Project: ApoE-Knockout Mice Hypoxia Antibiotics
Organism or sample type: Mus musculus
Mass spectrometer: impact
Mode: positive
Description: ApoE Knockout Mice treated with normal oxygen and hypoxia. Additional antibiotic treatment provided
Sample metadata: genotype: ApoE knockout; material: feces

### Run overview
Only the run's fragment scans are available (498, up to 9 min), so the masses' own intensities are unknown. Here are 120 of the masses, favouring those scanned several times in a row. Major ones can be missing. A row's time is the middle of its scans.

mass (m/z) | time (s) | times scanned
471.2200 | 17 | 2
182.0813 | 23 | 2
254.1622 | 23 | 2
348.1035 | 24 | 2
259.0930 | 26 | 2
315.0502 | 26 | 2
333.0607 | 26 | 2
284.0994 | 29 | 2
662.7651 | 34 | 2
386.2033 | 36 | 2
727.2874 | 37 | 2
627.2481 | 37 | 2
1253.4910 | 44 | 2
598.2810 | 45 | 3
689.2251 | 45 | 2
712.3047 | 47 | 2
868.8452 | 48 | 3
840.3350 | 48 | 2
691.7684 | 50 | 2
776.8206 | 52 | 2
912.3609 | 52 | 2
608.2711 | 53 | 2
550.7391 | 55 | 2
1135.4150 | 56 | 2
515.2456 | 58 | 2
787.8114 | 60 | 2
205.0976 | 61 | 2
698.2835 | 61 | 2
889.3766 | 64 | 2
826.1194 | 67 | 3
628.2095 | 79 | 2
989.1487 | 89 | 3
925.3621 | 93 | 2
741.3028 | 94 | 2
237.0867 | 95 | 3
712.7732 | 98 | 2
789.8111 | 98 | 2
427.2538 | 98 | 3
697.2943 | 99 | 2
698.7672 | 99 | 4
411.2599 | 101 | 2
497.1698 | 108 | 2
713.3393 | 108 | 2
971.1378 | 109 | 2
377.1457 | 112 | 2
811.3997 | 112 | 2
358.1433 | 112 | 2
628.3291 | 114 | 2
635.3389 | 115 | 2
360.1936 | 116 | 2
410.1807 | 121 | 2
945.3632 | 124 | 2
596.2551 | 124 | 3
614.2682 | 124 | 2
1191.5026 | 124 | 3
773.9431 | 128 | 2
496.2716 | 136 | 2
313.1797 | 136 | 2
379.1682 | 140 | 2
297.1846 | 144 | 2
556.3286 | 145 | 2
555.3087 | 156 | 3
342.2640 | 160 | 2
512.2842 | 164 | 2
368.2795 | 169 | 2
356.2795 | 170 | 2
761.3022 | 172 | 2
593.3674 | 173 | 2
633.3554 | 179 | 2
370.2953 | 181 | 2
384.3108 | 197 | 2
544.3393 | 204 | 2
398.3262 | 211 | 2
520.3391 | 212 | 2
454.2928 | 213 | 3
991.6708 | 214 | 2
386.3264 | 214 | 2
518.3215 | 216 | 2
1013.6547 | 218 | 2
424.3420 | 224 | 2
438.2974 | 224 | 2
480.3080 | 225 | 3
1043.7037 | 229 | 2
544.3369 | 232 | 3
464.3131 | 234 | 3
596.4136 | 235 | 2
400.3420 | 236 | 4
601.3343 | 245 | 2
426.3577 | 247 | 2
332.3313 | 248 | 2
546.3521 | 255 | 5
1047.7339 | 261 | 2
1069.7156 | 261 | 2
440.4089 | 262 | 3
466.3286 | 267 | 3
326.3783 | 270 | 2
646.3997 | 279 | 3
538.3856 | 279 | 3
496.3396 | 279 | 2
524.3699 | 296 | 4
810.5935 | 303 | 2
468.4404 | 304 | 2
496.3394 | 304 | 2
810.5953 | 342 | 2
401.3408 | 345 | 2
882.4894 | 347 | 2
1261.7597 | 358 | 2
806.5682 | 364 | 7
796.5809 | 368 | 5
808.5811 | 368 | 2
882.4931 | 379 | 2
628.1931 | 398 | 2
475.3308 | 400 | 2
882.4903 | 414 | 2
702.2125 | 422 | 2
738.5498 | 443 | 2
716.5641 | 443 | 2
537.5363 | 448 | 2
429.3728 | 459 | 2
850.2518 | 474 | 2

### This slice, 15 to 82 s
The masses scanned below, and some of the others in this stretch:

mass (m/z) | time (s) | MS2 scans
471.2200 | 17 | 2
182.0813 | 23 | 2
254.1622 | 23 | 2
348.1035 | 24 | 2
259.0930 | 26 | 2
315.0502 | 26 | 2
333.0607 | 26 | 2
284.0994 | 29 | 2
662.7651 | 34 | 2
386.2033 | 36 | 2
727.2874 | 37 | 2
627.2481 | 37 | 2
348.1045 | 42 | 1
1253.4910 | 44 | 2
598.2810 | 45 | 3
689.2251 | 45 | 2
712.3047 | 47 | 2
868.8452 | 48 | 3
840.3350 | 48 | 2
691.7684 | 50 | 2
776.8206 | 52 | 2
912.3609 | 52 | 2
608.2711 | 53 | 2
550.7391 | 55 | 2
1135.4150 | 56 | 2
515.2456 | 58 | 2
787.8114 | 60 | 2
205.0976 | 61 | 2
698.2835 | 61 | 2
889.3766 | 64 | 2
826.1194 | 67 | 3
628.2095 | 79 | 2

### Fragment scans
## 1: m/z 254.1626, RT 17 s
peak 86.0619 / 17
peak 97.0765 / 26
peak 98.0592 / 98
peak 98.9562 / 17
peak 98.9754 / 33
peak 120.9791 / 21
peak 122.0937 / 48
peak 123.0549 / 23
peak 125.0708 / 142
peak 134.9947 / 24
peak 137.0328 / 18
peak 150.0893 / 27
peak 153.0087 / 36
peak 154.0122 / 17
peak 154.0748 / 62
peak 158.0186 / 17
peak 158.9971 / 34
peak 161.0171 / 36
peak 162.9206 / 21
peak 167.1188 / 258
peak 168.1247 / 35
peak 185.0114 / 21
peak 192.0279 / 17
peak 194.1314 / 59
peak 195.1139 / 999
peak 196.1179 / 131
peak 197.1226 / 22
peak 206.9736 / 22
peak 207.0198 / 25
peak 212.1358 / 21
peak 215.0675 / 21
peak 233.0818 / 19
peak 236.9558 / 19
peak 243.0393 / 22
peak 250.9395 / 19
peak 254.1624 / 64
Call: Tentatively Verpacamide A, NC(N)=NCCCC1NC(=O)C2CCCN2C1=O or a related isomer (C11H19N5O2, [M+H]+). Estimated probability 0.65. Class: Carboxylic acids and derivatives.
Annotated peaks: 98.0592 C5H8NO+; 125.0708 C6H9N2O+; 167.1188 C9H15N2O+ loss of C2H5N3O; 195.1139 C10H15N2O2+ loss of CH5N3; 254.1624 C11H20N5O2+ precursor

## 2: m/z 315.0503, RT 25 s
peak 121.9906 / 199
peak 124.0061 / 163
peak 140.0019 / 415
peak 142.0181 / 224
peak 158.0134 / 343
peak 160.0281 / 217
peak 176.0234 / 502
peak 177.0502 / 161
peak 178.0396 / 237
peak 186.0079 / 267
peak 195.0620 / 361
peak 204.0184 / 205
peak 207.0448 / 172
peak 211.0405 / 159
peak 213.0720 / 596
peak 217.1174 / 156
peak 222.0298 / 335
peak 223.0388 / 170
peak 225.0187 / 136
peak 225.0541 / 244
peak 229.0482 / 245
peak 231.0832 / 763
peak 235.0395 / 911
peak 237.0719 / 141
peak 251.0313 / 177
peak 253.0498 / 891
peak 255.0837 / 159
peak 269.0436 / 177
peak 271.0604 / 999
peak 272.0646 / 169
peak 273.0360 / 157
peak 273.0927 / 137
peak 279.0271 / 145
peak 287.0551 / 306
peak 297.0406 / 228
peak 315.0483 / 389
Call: Ion formula probably C16H11O7+. A better scan would help confirm this. Some main peaks are unassigned, so the spectrum may be mixed.

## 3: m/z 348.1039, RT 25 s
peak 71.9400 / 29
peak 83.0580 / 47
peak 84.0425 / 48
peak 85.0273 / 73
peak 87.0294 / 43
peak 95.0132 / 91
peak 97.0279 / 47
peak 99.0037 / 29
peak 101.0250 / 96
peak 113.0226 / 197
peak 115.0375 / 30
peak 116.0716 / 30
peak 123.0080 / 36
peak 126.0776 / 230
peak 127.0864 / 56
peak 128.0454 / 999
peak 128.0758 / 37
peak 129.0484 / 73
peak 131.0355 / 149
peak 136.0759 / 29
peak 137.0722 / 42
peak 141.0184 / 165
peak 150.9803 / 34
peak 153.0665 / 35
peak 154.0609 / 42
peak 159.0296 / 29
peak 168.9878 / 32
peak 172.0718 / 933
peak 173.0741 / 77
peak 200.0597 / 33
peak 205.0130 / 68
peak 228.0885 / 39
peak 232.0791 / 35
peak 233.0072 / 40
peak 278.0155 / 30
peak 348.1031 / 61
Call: [M+H]+ of C12H17N3O9; probably Cc1ncc([N+](=O)[O-])n1CCOC1OC(C(=O)O)C(O)C(O)C1O or a near isomer. Estimated probability 0.76. Class: Organooxygen compounds.
Annotated peaks: 95.0132 C5H3O2+; 97.0279 C5H5O2+; 113.0226 C5H5O3+; 127.0864 C6H11N2O+; 128.0454 C4H6N3O2+; 131.0355 C8H5NO+•; 141.0184 C6H5O4+; 154.0609 C6H8N3O2+; 172.0718 C6H10N3O3+; 348.1031 C12H18N3O9+ precursor

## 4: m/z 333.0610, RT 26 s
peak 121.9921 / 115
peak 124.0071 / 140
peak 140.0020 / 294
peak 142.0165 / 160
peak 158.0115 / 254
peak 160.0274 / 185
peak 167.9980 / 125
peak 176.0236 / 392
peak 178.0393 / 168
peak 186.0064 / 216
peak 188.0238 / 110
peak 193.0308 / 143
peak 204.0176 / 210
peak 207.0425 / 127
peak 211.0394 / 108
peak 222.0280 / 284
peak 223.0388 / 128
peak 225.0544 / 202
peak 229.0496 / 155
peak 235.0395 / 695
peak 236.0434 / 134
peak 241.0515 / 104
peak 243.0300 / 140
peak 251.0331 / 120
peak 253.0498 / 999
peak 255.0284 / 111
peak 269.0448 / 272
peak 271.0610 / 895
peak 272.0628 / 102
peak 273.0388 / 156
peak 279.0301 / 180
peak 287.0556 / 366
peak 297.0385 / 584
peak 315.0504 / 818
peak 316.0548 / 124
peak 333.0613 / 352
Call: Neutral losses: H2O to 315.0504, 2 H2O to 297.0385, CH2O2 to 287.0556, CH2O2 + H2O to 269.0448. Ranked ion formulas (unconfirmed): C14H15ClN2NaO4+ 0.09.

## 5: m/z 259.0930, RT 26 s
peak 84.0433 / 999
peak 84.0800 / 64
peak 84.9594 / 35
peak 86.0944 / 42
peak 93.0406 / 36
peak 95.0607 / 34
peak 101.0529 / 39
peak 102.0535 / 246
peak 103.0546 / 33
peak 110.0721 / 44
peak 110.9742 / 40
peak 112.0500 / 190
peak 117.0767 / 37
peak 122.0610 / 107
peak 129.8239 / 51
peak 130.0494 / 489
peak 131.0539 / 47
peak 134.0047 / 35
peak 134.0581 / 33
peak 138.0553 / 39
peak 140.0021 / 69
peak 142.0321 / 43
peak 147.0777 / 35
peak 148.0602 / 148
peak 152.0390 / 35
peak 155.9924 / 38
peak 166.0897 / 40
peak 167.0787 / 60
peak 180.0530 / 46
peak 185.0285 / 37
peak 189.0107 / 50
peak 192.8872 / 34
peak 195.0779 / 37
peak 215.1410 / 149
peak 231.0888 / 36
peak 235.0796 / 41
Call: Ion C10H15N2O6+, likely [M+H]+ of C10H14N2O6; structure open. Estimated probability 0.85. Class: Carboxylic acids and derivatives.
Annotated peaks: 84.0433 C4H6NO+; 84.0800 C5H10N+; 122.0610 C7H8NO+; 130.0494 C5H8NO3+; 148.0602 C5H10NO4+
Possible structures for C10H14N2O6 [M+H]+ (probability): 0.05 O=C(O)CCC1N=C(O)C(CCC(=O)O)N=C1O; 0.05 PyroGlu-Glu, O=C(O)CCC(NC(=O)C1CCC(=O)N1)C(=O)O; 0.90 not listed

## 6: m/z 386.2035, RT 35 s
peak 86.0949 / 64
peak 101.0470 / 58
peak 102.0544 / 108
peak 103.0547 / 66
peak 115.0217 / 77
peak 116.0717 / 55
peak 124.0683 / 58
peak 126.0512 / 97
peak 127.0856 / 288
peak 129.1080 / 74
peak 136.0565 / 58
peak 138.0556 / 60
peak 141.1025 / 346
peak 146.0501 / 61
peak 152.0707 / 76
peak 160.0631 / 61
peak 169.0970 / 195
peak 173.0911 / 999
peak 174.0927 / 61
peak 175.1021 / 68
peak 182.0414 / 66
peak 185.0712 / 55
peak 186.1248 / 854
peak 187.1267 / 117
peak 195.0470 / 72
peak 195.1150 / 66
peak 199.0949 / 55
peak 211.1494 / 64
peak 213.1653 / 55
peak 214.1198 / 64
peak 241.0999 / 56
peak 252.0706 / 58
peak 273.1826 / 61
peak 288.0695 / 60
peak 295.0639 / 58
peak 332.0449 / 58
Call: Ion C16H28N5O6+, likely [M+H]+ of C16H27N5O6; structure open. Estimated probability 0.90.
Annotated peaks: 102.0544 C4H8NO2+; 103.0547 C8H7+; 116.0717 C5H10NO2+; 127.0856 C6H11N2O+; 138.0556 C7H8NO2+; 141.1025 C7H13N2O+; 152.0707 C8H10NO2+; 169.0970 C8H13N2O2+; 173.0911 C7H13N2O3+; 182.0414 C3H8N3O6+; 185.0712 C11H9N2O+; 273.1826 C13H25N2O4+
Possible structures for C16H27N5O6 [M+H]+ (probability): 0.18 CC(C)C(NC(=O)C(N)CC(N)=O)C(=O)N1CCCC1C(=O)NCC(=O)O (in silico); 0.82 not listed

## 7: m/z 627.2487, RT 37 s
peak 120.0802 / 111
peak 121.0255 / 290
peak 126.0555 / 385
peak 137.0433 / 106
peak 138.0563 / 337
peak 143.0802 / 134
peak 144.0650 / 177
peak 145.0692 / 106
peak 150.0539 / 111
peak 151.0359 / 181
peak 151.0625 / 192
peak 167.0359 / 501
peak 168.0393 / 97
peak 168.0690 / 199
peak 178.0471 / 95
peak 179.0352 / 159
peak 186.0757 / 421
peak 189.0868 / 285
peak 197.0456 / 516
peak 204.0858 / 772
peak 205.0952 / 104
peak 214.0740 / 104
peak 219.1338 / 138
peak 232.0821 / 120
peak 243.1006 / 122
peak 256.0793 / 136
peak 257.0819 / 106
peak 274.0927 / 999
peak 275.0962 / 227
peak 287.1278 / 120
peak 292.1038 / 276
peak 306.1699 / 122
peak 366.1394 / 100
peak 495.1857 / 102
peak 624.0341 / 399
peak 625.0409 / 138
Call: Small ions: 144.0650 C6H10NO3+, 126.0555 C6H8NO2+, 120.0802 C8H10N+.

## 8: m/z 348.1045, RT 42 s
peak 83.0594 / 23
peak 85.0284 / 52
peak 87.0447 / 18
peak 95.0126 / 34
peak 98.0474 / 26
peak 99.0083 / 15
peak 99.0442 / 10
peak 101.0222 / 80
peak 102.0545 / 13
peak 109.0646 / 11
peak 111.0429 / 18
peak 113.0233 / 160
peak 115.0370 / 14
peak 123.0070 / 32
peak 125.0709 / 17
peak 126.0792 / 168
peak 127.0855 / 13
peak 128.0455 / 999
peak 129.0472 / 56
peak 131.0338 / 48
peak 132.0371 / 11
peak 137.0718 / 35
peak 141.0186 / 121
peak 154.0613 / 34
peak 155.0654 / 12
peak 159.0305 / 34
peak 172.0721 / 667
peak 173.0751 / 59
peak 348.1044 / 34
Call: [M+H]+ of C12H17N3O9; probably Cc1ncc([N+](=O)[O-])n1CCOC1OC(C(=O)O)C(O)C(O)C1O or a near isomer. Estimated probability 0.77. Class: Organooxygen compounds.
Annotated peaks: 85.0284 C4H5O2+; 113.0233 C5H5O3+; 128.0455 C4H6N3O2+; 131.0338 C5H7O4+; 141.0186 C6H5O4+; 172.0721 C6H10N3O3+; 348.1044 C12H18N3O9+ precursor

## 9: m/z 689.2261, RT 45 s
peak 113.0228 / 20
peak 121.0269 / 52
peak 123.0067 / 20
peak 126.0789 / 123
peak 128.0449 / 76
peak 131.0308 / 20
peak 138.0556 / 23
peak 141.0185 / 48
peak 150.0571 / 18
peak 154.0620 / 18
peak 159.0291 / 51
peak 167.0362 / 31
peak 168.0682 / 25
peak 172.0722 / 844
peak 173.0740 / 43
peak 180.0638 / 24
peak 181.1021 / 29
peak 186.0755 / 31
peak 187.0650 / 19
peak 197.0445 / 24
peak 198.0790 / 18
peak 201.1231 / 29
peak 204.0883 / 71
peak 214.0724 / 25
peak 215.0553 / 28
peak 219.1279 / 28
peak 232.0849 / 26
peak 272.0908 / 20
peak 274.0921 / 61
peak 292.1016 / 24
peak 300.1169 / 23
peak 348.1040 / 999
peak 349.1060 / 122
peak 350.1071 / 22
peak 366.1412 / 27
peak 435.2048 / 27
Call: Ion formula probably C25H41N2O20+. A better scan would help confirm this. Estimated probability 0.61.
Annotated peaks: 141.0185 C6H5O4+; 159.0291 C6H7O5+; 274.0921 C11H16NO7+

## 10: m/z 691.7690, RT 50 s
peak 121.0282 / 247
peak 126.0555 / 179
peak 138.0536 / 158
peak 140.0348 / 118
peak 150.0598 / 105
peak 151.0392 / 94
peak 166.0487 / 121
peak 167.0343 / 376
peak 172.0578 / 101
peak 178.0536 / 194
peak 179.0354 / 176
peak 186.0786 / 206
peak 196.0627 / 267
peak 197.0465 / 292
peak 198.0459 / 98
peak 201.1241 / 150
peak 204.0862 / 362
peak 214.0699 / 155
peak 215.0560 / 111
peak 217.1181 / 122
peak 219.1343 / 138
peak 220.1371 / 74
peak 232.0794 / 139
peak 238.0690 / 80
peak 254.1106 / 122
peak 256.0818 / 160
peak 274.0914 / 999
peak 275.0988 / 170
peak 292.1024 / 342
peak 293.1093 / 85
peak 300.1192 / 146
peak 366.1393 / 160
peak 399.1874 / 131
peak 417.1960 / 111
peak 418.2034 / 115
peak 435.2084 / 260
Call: Small ions: 140.0348 C6H6NO3+, 126.0555 C6H8NO2+.

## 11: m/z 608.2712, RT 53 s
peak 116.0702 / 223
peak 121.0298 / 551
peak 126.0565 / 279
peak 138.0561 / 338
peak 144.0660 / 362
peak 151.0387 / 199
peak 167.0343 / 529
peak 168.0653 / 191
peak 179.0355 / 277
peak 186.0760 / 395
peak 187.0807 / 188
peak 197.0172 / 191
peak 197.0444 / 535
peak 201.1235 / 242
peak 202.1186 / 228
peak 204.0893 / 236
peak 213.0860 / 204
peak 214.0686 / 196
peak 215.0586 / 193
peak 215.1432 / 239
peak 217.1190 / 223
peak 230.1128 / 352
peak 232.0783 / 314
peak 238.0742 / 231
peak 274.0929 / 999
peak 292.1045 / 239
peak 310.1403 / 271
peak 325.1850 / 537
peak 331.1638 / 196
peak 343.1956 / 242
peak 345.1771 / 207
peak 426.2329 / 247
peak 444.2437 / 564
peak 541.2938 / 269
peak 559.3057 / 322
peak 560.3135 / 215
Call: Small ions: 144.0660 C6H10NO3+, 116.0702 C5H10NO2+.

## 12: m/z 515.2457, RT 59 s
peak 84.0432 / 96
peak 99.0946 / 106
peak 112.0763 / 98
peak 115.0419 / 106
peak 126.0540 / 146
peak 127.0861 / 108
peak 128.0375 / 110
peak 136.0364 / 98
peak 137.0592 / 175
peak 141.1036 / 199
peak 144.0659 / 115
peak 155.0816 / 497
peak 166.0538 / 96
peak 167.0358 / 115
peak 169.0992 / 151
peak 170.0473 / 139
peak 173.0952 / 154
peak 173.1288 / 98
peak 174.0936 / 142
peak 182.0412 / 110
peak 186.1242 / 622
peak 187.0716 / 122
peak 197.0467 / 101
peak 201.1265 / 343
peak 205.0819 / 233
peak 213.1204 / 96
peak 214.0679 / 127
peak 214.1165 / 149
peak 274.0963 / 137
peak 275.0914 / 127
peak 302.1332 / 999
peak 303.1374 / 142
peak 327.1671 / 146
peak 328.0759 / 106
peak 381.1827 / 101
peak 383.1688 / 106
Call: Ion C21H35N6O9+, likely [M+H]+ of C21H34N6O9; structure open. Estimated probability 0.93. Class: Carboxylic acids and derivatives. A better scan would help confirm this.
Annotated peaks: 112.0763 C6H10NO+; 115.0419 C8H5N+•; 126.0540 C6H8NO2+; 127.0861 C6H11N2O+; 137.0592 C8H9O2+; 144.0659 C6H10NO3+; 155.0816 C7H11N2O2+; 170.0473 C10H6N2O+•; 173.0952 C12H13O+; 173.1288 C8H17N2O2+; 182.0412 C3H8N3O6+; 186.1242 C8H16N3O2+; 201.1265 C14H17O+; 213.1204 C5H17N4O5+; 214.1165 C7H14N6O2+•; 274.0963 C17H12N3O+; 302.1332 C12H20N3O6+
Possible structures for C21H34N6O9 [M+H]+ (probability): 0.19 CC(C)C(NC(=O)C(N)CC(N)=O)C(=O)N1CCCC1C(=O)NCC(=O)NC(CCC(=O)O)C(=O)O (in silico); 0.81 not listed

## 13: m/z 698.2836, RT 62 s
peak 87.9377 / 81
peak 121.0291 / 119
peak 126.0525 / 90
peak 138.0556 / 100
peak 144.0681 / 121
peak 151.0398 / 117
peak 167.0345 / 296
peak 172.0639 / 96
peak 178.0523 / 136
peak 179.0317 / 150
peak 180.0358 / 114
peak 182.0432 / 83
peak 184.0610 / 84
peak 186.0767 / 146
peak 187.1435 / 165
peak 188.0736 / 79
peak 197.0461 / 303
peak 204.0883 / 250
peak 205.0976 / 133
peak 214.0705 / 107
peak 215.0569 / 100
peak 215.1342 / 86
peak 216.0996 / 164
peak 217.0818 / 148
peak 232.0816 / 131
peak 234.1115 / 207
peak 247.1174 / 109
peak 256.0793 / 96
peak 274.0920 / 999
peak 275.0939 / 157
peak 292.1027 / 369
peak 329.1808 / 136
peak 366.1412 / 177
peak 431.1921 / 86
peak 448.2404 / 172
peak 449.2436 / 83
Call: Small ions: 138.0556 C7H8NO2+.

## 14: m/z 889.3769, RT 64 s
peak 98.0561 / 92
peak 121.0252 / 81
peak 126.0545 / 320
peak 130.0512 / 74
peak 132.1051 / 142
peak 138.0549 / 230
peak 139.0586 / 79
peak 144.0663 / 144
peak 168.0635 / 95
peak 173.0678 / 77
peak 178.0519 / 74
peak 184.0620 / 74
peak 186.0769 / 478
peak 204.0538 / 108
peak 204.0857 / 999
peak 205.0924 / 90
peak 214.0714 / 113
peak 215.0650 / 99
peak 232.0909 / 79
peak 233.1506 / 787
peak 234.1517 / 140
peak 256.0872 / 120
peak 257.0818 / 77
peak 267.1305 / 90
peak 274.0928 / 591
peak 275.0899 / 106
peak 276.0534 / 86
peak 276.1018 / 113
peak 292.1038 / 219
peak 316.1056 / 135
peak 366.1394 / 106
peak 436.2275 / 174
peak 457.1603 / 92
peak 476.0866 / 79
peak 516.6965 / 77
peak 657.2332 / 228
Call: Ion formula probably C35H61N4O22+. Estimated probability 0.71.
Annotated peaks: 121.0252 C2H5N2O4+; 126.0545 C6H8NO2+; 138.0549 C7H8NO2+; 144.0663 C6H10NO3+; 186.0769 C8H12NO4+; 204.0538 C10H8N2O3+•; 204.0857 C8H14NO5+; 205.0924 C6H13N4O4+; 214.0714 C9H12NO5+; 215.0650 C8H11N2O5+; 232.0909 C8H14N3O5+; 233.1506 C10H21N2O4+; 256.0872 C17H10N3+; 267.1305 C8H19N4O6+; 274.0928 C11H16NO7+; 292.1038 C11H18NO8+; 366.1394 C14H24NO10+

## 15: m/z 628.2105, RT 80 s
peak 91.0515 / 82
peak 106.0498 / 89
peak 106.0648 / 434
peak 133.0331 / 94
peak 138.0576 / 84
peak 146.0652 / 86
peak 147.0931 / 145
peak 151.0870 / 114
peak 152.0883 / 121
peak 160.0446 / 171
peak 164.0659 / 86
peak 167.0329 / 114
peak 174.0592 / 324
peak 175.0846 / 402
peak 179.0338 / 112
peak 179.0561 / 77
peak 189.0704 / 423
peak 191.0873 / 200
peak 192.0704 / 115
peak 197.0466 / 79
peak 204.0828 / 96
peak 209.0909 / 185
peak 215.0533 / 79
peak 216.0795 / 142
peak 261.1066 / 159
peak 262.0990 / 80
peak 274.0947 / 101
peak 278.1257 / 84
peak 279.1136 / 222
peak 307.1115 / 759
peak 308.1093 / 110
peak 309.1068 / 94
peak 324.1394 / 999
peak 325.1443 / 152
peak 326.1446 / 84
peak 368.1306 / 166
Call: Small ions: 106.0648 C7H8N+, 106.0498 C3H8NO3+.

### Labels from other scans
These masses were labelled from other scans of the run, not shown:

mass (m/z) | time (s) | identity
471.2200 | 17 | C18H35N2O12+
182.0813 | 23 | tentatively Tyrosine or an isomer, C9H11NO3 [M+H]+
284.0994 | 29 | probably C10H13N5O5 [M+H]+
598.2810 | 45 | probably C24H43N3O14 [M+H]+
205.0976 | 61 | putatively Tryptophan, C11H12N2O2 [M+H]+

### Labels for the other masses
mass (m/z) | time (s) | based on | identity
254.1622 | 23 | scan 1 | tentatively Verpacamide A or an isomer, C11H19N5O2 [M+H]+
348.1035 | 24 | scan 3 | likely Cc1ncc([N+](=O)[O-])n1CCOC1OC(C(=O)O)C(O)C(O)C1O or an isomer, C12H17N3O9 [M+H]+
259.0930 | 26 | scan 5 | probably C10H14N2O6 [M+H]+
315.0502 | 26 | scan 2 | tentatively C16H11O7+ (the spectrum may be mixed)
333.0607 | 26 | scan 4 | unassigned
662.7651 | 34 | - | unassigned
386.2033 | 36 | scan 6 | probably C16H27N5O6 [M+H]+
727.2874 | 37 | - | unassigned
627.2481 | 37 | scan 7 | unassigned
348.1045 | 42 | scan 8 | likely Cc1ncc([N+](=O)[O-])n1CCOC1OC(C(=O)O)C(O)C(O)C1O or an isomer, C12H17N3O9 [M+H]+
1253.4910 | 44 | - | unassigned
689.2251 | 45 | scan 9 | tentatively C25H41N2O20+
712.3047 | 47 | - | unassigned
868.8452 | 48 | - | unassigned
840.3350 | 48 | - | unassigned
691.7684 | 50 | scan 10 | unassigned
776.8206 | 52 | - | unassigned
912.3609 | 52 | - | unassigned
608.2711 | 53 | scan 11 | unassigned
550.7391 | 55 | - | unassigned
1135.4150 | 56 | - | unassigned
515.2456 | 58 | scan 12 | probably C21H34N6O9 [M+H]+
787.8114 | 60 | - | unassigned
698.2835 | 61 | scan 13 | unassigned
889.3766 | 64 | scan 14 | tentatively C35H61N4O22+
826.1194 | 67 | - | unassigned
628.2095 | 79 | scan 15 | unassigned